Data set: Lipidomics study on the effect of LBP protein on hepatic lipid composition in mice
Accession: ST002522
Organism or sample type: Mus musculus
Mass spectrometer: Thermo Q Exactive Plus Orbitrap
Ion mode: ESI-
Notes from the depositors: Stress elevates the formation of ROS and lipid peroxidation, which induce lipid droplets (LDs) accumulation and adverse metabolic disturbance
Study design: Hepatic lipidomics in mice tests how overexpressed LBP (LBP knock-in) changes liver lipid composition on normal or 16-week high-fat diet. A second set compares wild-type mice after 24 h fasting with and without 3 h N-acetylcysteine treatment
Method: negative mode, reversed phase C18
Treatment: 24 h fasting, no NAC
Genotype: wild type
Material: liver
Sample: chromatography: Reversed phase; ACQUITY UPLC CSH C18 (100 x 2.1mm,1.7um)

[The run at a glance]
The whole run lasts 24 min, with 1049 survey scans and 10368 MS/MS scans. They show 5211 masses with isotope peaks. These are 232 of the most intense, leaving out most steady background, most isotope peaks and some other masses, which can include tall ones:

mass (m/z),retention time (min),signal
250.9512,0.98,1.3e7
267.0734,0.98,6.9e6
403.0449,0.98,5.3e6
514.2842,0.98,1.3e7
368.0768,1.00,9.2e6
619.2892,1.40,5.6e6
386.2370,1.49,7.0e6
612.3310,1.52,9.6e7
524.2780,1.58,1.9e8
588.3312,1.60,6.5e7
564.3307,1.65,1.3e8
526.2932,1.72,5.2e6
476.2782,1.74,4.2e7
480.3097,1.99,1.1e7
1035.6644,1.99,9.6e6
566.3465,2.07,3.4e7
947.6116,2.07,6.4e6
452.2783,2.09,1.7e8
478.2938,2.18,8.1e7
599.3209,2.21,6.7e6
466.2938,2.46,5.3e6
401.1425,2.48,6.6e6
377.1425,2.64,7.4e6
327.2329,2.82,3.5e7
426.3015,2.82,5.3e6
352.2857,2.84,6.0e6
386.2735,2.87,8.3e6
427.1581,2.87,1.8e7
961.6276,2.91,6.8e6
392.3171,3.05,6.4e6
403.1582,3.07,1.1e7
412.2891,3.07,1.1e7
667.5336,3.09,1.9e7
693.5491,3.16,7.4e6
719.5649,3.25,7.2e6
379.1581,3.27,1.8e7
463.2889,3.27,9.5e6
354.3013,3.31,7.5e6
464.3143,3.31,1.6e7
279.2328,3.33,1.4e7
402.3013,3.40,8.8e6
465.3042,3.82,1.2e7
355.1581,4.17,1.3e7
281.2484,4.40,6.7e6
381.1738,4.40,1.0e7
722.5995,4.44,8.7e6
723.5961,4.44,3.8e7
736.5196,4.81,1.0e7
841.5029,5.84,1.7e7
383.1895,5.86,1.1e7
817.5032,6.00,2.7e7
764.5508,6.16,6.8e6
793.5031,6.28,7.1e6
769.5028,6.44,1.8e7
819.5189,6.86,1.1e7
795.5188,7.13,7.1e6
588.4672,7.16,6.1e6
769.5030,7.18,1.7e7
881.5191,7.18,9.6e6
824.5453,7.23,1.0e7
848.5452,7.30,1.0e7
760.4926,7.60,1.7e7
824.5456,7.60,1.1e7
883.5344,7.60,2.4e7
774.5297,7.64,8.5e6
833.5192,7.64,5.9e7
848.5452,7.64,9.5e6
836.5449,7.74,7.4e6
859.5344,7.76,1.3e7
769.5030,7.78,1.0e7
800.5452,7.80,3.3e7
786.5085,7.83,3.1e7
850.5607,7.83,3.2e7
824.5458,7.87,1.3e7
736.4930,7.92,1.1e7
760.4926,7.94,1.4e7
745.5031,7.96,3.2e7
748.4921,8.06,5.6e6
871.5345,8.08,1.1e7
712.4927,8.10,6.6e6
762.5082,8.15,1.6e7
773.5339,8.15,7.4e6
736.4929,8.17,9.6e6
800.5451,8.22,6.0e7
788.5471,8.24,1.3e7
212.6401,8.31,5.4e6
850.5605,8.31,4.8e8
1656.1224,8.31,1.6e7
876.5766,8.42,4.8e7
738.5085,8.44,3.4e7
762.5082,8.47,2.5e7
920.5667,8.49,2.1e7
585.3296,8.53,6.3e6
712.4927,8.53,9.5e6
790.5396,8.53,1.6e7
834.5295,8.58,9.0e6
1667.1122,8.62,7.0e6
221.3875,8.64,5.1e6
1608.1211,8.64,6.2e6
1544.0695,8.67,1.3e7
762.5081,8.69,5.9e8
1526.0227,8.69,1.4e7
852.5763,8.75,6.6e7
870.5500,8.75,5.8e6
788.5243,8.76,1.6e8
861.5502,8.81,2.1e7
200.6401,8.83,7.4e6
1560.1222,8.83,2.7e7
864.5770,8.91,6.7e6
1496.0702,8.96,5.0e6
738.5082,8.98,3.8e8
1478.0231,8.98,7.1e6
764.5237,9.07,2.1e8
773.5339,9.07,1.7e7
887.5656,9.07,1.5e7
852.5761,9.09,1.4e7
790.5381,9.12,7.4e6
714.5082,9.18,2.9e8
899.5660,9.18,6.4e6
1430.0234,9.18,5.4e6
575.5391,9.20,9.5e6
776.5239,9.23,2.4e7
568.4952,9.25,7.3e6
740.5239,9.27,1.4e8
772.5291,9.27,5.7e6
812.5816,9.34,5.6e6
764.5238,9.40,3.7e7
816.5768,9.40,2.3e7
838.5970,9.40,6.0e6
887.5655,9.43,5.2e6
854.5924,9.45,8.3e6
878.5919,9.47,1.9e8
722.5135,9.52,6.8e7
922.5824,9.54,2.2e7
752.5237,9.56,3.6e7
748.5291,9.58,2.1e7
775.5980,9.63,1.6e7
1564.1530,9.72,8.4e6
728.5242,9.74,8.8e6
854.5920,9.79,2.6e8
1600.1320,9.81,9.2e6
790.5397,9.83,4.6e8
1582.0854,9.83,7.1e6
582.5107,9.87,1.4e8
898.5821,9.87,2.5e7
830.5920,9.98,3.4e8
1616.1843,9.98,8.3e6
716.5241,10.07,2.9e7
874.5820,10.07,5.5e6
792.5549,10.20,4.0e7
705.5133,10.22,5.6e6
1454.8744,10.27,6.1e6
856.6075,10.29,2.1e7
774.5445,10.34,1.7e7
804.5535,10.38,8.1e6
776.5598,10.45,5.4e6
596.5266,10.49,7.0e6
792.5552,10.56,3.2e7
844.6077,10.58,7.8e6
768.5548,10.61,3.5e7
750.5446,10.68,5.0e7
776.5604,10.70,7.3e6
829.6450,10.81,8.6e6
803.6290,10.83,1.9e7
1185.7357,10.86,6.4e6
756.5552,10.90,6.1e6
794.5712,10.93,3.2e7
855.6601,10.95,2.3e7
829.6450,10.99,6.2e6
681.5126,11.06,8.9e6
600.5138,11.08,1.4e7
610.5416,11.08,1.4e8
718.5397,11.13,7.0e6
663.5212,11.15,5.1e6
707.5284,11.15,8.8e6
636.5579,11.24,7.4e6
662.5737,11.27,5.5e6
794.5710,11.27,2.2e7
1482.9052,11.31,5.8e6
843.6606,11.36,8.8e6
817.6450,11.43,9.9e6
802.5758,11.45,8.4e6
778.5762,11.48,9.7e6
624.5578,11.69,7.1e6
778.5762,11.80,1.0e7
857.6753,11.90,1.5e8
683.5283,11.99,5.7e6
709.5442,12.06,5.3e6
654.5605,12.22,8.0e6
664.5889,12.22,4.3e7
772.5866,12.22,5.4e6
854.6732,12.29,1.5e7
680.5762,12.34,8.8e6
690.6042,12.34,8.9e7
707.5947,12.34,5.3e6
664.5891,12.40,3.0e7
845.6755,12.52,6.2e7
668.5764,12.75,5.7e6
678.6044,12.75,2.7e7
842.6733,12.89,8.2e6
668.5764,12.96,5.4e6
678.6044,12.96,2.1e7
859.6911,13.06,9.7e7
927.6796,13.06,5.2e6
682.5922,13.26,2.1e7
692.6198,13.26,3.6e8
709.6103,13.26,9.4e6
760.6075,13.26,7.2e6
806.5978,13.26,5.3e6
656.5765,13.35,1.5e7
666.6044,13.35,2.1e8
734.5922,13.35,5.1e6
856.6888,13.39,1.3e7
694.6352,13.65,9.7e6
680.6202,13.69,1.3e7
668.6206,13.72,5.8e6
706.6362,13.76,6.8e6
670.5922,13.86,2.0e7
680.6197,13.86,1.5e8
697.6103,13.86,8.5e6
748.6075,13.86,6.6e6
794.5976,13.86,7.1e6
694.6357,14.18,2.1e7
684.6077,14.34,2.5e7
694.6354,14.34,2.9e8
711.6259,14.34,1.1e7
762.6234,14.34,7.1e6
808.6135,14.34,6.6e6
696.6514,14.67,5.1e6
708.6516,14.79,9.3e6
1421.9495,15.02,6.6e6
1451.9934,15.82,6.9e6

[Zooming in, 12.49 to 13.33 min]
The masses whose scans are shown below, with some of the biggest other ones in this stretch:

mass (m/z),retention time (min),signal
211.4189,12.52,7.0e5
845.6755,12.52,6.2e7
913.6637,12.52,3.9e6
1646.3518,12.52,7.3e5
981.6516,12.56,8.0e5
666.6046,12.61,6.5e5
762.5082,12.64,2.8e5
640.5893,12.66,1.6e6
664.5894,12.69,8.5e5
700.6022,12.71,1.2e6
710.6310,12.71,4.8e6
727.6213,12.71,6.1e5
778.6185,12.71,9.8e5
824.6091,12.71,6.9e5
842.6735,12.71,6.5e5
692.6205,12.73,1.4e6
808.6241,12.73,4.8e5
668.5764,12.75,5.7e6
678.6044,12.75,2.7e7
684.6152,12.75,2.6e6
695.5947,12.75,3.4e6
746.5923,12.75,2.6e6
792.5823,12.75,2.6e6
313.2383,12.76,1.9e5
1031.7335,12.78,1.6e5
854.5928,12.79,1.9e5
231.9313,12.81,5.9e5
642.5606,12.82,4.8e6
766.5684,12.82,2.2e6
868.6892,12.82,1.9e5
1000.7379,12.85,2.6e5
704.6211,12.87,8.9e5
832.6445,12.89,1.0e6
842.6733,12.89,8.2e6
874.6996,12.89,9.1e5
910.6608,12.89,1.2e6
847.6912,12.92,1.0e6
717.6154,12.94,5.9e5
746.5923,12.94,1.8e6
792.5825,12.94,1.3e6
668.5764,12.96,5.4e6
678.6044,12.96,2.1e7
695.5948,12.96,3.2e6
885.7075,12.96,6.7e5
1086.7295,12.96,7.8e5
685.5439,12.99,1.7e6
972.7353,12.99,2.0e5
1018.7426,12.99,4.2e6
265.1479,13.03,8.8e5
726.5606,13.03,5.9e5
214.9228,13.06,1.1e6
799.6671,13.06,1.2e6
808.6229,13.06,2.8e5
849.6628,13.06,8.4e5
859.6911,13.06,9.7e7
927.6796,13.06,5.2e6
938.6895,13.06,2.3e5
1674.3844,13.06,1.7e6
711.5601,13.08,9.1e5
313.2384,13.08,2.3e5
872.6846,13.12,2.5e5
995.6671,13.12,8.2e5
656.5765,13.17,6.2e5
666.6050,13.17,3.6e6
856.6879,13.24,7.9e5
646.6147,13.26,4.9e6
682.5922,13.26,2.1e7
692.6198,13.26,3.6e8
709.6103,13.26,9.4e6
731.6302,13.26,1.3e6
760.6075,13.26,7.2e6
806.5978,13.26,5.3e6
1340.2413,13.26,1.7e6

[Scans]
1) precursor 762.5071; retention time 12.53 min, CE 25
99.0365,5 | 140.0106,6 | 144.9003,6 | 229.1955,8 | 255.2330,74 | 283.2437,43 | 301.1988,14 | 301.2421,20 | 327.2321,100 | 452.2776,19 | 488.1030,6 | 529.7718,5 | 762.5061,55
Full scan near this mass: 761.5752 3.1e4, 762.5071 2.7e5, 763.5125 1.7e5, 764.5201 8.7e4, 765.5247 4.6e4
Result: Peaks explained: 452.2776 C21H43NO7P-, 327.2321 C22H31O2-, 283.2437 C21H31-, 255.2330 C16H31O2-. [M-H]- of PE 16:0_22:6, C43H74NO8P (rule-based lipid annotation).

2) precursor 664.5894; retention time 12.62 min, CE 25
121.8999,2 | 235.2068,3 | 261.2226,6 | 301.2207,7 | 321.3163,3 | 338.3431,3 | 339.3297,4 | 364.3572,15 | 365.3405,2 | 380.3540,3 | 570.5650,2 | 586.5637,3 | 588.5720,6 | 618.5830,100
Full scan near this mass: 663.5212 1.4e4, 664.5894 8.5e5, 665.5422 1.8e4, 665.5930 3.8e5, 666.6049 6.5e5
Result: Ion formula C41H78NO5-; adduct and structure open. Confidence 1.00. Class: Fatty Acyls.

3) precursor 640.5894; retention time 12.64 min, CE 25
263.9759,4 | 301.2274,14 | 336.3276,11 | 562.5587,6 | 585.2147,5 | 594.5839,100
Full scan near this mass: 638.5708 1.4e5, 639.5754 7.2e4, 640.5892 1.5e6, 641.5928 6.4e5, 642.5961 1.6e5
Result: Fragments: 594.5839 C38H76NO3-, 336.3276 C22H42NO-. Ion formula C39H78NO5-; adduct and structure open. Confidence 1.00.

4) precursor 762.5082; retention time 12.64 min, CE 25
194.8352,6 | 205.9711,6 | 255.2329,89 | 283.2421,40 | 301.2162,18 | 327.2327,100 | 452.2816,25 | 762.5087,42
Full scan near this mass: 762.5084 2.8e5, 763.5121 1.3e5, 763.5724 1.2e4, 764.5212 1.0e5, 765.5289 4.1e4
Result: Assigned ions: 452.2816 C28H38NO4-, 327.2327 C22H31O2-, 301.2162 C20H29O2-, 283.2421 C21H31-, 255.2329 C16H31O2-. C43H73NO8P-; most likely C43H74NO8P as [M-H]-. No structure assigned. Confidence 0.99. Class: Glycerophospholipids.

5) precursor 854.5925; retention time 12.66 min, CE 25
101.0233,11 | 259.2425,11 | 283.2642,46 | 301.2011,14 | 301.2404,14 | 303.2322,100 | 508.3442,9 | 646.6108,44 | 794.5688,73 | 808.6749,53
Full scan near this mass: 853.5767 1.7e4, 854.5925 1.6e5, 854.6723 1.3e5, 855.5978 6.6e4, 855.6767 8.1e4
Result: The fragments point to phosphatidylcholine: PC 18:0_20:4, C46H84NO8P, [M+HCOO]-.

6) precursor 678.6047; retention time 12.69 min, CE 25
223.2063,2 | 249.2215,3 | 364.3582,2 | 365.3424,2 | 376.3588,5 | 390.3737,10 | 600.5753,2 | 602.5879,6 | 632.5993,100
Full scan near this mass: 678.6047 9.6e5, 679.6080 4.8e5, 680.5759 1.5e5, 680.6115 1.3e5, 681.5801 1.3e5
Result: Ion formula C42H80NO5-; adduct and structure open. Confidence 1.00. Class: Sphingolipids.

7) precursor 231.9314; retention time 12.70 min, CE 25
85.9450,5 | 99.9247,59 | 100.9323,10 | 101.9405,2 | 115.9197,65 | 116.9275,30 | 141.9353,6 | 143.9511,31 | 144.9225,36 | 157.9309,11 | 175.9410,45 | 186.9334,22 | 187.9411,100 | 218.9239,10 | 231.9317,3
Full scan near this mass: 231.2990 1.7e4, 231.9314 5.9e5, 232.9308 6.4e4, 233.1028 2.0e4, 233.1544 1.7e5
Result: Reads as inorganic or metal-containing ion. Confidence 0.80.

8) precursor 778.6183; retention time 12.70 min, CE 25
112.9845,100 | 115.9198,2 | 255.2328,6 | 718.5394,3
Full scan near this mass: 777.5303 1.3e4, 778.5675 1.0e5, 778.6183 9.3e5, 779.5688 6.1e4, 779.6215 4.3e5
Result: Probably Cer 42:1;O3, C42H83NO4, as [M+CF3COO]-. This ion alone may not settle the call. Confidence 0.77.

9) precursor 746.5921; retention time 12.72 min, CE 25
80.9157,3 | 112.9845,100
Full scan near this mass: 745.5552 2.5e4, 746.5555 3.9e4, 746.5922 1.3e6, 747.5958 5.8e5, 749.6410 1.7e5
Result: Comes out with scan 6, and together they fit one molecule, C41H79NO3, as [M+HCOO]- there and [M+HCOO+HCOONa]- here. The ion is then C43H81NNaO7-.

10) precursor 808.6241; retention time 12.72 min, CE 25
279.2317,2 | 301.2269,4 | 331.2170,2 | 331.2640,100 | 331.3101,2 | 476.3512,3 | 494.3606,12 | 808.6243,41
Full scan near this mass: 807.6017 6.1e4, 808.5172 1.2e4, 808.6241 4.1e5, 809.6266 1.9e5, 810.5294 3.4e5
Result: A weak lead: PE O-42:4, C47H88NO7P, [M-H]-. Confidence 0.52.

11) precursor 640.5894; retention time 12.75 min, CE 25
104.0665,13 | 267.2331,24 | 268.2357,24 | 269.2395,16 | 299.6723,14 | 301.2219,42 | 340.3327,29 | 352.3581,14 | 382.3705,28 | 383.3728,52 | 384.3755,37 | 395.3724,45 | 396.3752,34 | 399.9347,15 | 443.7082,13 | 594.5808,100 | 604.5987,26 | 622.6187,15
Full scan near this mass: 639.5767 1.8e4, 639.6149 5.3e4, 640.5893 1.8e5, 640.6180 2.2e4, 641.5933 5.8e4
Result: Assigned ions: 594.5808 C38H76NO3-, 352.3581 C23H46NO-, 267.2331 C17H31O2-. Ion formula C39H78NO5-; adduct and structure open.

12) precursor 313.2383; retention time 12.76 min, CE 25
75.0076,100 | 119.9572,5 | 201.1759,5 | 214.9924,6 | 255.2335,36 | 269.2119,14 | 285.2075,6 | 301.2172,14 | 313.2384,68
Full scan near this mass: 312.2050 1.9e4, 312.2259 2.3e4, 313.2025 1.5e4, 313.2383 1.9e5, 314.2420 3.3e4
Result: C18H33O4-; most likely C18H34O4 as [M-H]-. No structure assigned.

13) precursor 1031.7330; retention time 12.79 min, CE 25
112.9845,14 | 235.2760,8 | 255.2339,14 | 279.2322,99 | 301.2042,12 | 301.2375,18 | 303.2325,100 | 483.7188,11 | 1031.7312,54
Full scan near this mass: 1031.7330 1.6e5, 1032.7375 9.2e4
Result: Fragments: 303.2325 C20H31O2-, 279.2322 C18H31O2-. C60H104O11P-; most likely C60H105O11P as [M-H]-. No structure assigned. Confidence 0.97. Class: Glycerophospholipids.
Ranked candidates for C60H105O11P [M-H]-: CCC=CCC=CCC=CCC=CCCCCCCC(=O)OC(COC(=O)CCCCCCCCCCCCCCC)COP(=O)(O)OCC(CO)OC(=O)CCCCCCCC=CCC=CCCCCC, p=0.20; CCC=CCC=CCC=CCC=CCCCCCCC(=O)OC(COC(=O)CCCCCCCC=CCC=CCCCCC)COP(=O)(O)OCC(CO)OC(=O)CCCCCCCCCCCCCCC, p=0.13; CCC=CCC=CCC=CCC=CCCCCCCC(=O)OCC(COP(=O)(O)OCC(CO)OC(=O)CCCCCCCCCCCCCCC)OC(=O)CCCCCCCC=CCC=CCCCCC, p=0.11; something else, p=0.56

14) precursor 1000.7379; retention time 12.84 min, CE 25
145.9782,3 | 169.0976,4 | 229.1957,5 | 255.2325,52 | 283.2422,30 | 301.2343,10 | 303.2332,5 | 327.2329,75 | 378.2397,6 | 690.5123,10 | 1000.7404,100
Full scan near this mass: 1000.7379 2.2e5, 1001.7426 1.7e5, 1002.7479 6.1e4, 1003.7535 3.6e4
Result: [M-H]- of C59H104NO9P; a weak lead is CCC=CCC=CCC=CCC=CCC=CCC=CCCC(=O)OC(COC(=O)CCCCCCCCCCCCCCC)COP(=O)(O)OCCNC(=O)CCCCCCCCCCCCCCC or something close to it. Confidence 0.55. Class: Glycerophospholipids.

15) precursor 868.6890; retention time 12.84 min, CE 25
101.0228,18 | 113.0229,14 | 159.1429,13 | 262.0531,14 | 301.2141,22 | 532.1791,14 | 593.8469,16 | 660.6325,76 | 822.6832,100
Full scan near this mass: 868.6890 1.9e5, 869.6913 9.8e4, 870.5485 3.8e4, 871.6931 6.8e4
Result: Precursor loses CH2O2 to 822.6832. Ion formula C50H94NO10-; adduct and structure open.

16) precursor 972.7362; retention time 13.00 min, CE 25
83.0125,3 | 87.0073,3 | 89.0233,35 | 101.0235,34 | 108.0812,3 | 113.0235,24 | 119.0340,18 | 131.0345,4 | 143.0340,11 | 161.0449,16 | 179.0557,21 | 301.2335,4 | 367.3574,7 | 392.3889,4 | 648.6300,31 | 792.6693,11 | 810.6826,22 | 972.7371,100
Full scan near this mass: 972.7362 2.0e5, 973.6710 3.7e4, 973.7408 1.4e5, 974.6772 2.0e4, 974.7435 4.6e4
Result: C54H102NO13-; most likely C54H103NO13 as [M-H]-. No structure assigned. Confidence 0.97. Class: Sphingolipids.

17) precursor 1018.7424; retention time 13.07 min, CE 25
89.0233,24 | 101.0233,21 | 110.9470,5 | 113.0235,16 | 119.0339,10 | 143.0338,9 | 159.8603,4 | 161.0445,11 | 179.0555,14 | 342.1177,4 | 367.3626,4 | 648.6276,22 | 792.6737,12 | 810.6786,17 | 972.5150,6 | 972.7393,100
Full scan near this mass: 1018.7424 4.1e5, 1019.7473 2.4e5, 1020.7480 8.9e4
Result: Elutes with scan 16, and together they fit one molecule, C54H103NO13, as [M-H]- there and [M+HCOO]- here. The ion is then C55H104NO15-.

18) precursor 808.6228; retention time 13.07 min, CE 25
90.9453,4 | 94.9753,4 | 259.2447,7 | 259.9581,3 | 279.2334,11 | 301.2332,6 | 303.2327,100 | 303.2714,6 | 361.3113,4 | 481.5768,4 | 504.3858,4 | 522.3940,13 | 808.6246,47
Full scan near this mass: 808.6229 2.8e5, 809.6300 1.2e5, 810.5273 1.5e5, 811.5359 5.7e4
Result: Fragments: 522.3940 C27H57NO6P-, 303.2327 C20H31O2-. C47H87NO7P-; most likely C47H88NO7P as [M-H]-. No structure assigned. Confidence 0.93. Class: Glycerophospholipids.

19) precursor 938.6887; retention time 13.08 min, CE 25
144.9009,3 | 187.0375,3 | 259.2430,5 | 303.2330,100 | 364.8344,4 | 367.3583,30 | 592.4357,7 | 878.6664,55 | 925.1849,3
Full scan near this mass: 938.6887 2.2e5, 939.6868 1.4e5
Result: Fragments: 592.4357 C31H63NO7P-, 367.3583 C24H47O2-, 303.2330 C20H31O2-. [M+HCOO]- of PC 20:4_24:0, C52H96NO8P (rule-based lipid annotation).

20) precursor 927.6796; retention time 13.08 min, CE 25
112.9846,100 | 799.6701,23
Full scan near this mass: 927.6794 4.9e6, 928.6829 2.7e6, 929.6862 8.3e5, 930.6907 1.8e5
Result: Ion formula C49H97N2NaO10P-; adduct and structure open. This ion alone may not settle the call. Confidence 0.97.

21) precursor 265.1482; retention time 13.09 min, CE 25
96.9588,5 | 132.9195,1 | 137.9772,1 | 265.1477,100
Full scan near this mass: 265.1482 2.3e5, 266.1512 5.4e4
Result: Best ion formula, uncertain: C12H25O4S-. A better scan would help confirm this.

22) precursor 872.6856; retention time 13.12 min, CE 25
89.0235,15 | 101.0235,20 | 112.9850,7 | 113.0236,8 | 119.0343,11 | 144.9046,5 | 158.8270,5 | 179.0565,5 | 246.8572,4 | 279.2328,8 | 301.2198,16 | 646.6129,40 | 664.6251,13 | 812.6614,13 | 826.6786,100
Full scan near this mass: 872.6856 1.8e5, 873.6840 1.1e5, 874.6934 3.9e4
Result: Ion formula C49H94NO11-; adduct and structure open. Confidence 0.94.

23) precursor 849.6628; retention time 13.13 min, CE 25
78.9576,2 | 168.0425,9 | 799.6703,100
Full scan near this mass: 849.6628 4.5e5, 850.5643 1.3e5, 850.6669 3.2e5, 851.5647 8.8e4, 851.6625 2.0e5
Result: Best ion formula, uncertain: C47H95ClN2O6P-.

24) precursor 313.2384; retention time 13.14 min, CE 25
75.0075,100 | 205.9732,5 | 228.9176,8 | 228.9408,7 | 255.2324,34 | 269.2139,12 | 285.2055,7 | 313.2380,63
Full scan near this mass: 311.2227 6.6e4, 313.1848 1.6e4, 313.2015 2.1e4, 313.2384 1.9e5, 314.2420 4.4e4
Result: C18H33O4-; most likely C18H34O4 as [M-H]-. No structure assigned.

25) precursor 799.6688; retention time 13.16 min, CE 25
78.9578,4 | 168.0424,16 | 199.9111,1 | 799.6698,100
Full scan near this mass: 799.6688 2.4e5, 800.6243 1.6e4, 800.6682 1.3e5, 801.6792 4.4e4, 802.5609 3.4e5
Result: Appears at about the same time as scan 20, which has this ion among its fragments, so it may be a piece formed before the scan. Without that clue: C46H92N2O6P-; most likely C46H93N2O6P as [M-H]-. No structure assigned. Confidence 0.84.

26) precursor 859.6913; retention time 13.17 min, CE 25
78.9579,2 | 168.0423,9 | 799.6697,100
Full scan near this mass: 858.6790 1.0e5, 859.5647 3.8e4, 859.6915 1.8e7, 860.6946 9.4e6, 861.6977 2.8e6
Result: Appears at about the same time as scan 23, and the two masses fit one molecule, C47H95N2O6P, as [M+Cl]- there and [M+HCOO]- here. The ion is then C48H96N2O8P-.

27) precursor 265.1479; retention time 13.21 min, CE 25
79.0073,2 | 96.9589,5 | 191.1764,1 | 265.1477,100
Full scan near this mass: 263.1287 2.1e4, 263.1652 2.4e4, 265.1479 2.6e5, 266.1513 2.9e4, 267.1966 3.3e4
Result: Best ion formula, uncertain: C12H25O4S-.

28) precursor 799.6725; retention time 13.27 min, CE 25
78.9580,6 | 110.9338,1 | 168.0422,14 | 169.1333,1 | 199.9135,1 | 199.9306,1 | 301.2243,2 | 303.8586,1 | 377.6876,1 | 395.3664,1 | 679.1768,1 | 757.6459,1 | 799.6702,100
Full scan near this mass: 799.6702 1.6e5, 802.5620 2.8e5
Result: Appears at about the same time as scan 26, whose fragments include this mass, so it may be a piece formed before the scan. Without that clue: C46H92N2O6P-; most likely C46H93N2O6P as [M-H]-. No structure assigned. Confidence 0.81.

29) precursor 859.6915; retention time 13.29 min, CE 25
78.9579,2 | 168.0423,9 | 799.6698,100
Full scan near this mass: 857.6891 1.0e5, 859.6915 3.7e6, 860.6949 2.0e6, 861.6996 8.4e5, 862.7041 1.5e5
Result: Comes out with scan 23, and together they fit one molecule, C47H95N2O6P, as [M+Cl]- there and [M+HCOO]- here. That would make the ion C48H96N2O8P-.

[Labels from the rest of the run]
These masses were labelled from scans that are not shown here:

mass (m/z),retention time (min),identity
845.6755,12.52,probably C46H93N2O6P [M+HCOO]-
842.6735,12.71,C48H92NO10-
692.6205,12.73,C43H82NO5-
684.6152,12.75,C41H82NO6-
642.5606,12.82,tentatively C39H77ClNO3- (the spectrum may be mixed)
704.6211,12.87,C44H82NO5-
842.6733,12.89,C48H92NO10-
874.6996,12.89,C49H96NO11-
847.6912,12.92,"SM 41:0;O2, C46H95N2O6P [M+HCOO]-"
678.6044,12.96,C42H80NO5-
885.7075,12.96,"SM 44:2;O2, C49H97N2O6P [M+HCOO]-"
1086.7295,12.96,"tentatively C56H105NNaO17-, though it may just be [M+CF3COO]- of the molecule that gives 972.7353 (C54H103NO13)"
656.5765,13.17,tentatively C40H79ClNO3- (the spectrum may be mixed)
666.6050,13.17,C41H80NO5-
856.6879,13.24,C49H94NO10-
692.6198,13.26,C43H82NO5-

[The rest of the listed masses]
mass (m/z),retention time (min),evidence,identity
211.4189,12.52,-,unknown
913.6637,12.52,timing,probably [M+HCOO+HCOONa]- of the molecule that gives 845.6755 (C46H93N2O6P)
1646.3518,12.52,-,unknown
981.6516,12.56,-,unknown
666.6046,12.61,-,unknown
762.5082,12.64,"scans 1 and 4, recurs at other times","PE 16:0_22:6, C43H74NO8P [M-H]- (perhaps background, or a peak's tail)"
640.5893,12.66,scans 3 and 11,C39H78NO5-
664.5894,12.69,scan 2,C41H78NO5-
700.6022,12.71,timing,probably [M+Cl]- of the molecule that gives 778.6185 (likely Cer 42:1;O3)
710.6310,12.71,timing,probably [M+HCOO]- of the molecule that gives 778.6185 (likely Cer 42:1;O3)
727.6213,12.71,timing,probably [M+NO3]- of the molecule that gives 778.6185 (likely Cer 42:1;O3)
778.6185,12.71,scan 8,"likely Cer 42:1;O3, C42H83NO4 [M+CF3COO]-"
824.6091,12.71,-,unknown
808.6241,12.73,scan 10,"tentatively PE O-42:4, C47H88NO7P [M-H]-"
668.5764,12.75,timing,probably [M+Cl]- of the molecule that gives 678.6044 (C41H79NO3)
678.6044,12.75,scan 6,"C42H80NO5-, which with 668.5764, 695.5947 and 746.5923 fits [M+HCOO]- of C41H79NO3"
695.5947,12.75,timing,probably [M+NO3]- of the molecule that gives 678.6044 (C41H79NO3)
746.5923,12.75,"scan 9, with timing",probably [M+HCOO+HCOONa]- of the molecule that gives 678.6044 (C41H79NO3)
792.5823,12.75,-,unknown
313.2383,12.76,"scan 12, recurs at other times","probably C18H34O4 [M-H]- (perhaps background, or a peak's tail)"
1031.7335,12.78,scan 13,probably C60H105O11P [M-H]-
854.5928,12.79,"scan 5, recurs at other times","PC 18:0_20:4, C46H84NO8P [M+HCOO]- (perhaps background, or a peak's tail)"
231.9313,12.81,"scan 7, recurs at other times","probably an inorganic or metal-containing ion (perhaps background, or a peak's tail)"
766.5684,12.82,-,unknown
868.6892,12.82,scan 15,probably C50H94NO10-
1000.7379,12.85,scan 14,"tentatively CCC=CCC=CCC=CCC=CCC=CCC=CCCC(=O)OC(COC(=O)CCCCCCCCCCCCCCC)COP(=O)(O)OCCNC(=O)CCCCCCCCCCCCCCC or an isomer, C59H104NO9P [M-H]-"
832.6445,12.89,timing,probably [M+Cl]- of the molecule that gives 842.6733 (C47H91NO8)
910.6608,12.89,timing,probably [M+HCOO+HCOONa]- of the molecule that gives 842.6733 (C47H91NO8)
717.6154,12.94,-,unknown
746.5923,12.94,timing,probably [M+HCOO+HCOONa]- of the molecule that gives 678.6044 (C41H79NO3)
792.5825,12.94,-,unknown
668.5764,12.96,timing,probably [M+Cl]- of the molecule that gives 678.6044 (C41H79NO3)
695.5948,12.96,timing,probably [M+NO3]- of the molecule that gives 678.6044 (C41H79NO3)
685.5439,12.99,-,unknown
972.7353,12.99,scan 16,probably C54H103NO13 [M-H]-
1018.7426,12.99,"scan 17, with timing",probably [M+HCOO]- of the molecule that gives 972.7353 (C54H103NO13)
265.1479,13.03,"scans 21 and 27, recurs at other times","tentatively C12H25O4S- (perhaps background, or a peak's tail)"
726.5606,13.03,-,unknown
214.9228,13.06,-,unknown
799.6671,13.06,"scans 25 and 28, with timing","C46H92N2O6P-, probably an in-source fragment of the molecule that gives 859.6911 (C47H95N2O6P)"
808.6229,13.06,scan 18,probably C47H88NO7P [M-H]-
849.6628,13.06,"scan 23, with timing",probably [M+Cl]- of the molecule that gives 859.6911 (C47H95N2O6P)
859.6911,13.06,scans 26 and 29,probably C47H95N2O6P [M+HCOO]-
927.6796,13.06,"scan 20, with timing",probably [M+HCOO+HCOONa]- of the molecule that gives 859.6911 (C47H95N2O6P)
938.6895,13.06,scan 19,"PC 20:4_24:0, C52H96NO8P [M+HCOO]-"
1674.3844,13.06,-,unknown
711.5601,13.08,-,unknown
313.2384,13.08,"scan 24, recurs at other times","probably C18H34O4 [M-H]- (perhaps background, or a peak's tail)"
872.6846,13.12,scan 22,C49H94NO11-
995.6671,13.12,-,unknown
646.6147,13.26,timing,probably [M-H]- of the molecule that gives 692.6198 (C42H81NO3)
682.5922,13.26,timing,probably [M+Cl]- of the molecule that gives 692.6198 (C42H81NO3)
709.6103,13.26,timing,probably [M+NO3]- of the molecule that gives 692.6198 (C42H81NO3)
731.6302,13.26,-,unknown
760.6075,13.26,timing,probably [M+HCOO+HCOONa]- of the molecule that gives 692.6198 (C42H81NO3)
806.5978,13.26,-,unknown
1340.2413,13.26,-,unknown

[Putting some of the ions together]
- At 12.52 min, 2 masses probably come from one molecule, C46H93N2O6P: 845.6755 [M+HCOO]- and 913.6637 [M+HCOO+HCOONa]-.
- At 12.71 min, 4 masses probably come from one molecule, likely Cer 42:1;O3 (C42H83NO4): 778.6185 [M+CF3COO]-, 710.6310 [M+HCOO]-, 700.6022 [M+Cl]- and 727.6213 [M+NO3]-.
- At 12.75 min, 4 masses probably come from one molecule, C41H79NO3: 678.6044 [M+HCOO]-, 668.5764 [M+Cl]-, 695.5947 [M+NO3]- and 746.5923 [M+HCOO+HCOONa]-.
- At 12.89 min, 3 masses probably come from one molecule, C47H91NO8: 842.6733 [M+HCOO]-, 832.6445 [M+Cl]- and 910.6608 [M+HCOO+HCOONa]-.
- At 12.96 min, 4 masses probably come from one molecule, C41H79NO3: 678.6044 [M+HCOO]-, 668.5764 [M+Cl]-, 695.5948 [M+NO3]- and 746.5923 [M+HCOO+HCOONa]-.
- At 12.99 min, 2 masses probably come from one molecule, C54H103NO13: 972.7353 [M-H]- and 1018.7426 [M+HCOO]-.
- At 13.06 min, 4 masses probably come from one molecule, C47H95N2O6P: 859.6911 [M+HCOO]-, 849.6628 [M+Cl]-, 927.6796 [M+HCOO+HCOONa]- and 799.6671 fragment.
- At 13.26 min, 5 masses probably come from one molecule, C42H81NO3: 692.6198 [M+HCOO]-, 646.6147 [M-H]-, 682.5922 [M+Cl]-, 709.6103 [M+NO3]- and 760.6075 [M+HCOO+HCOONa]-.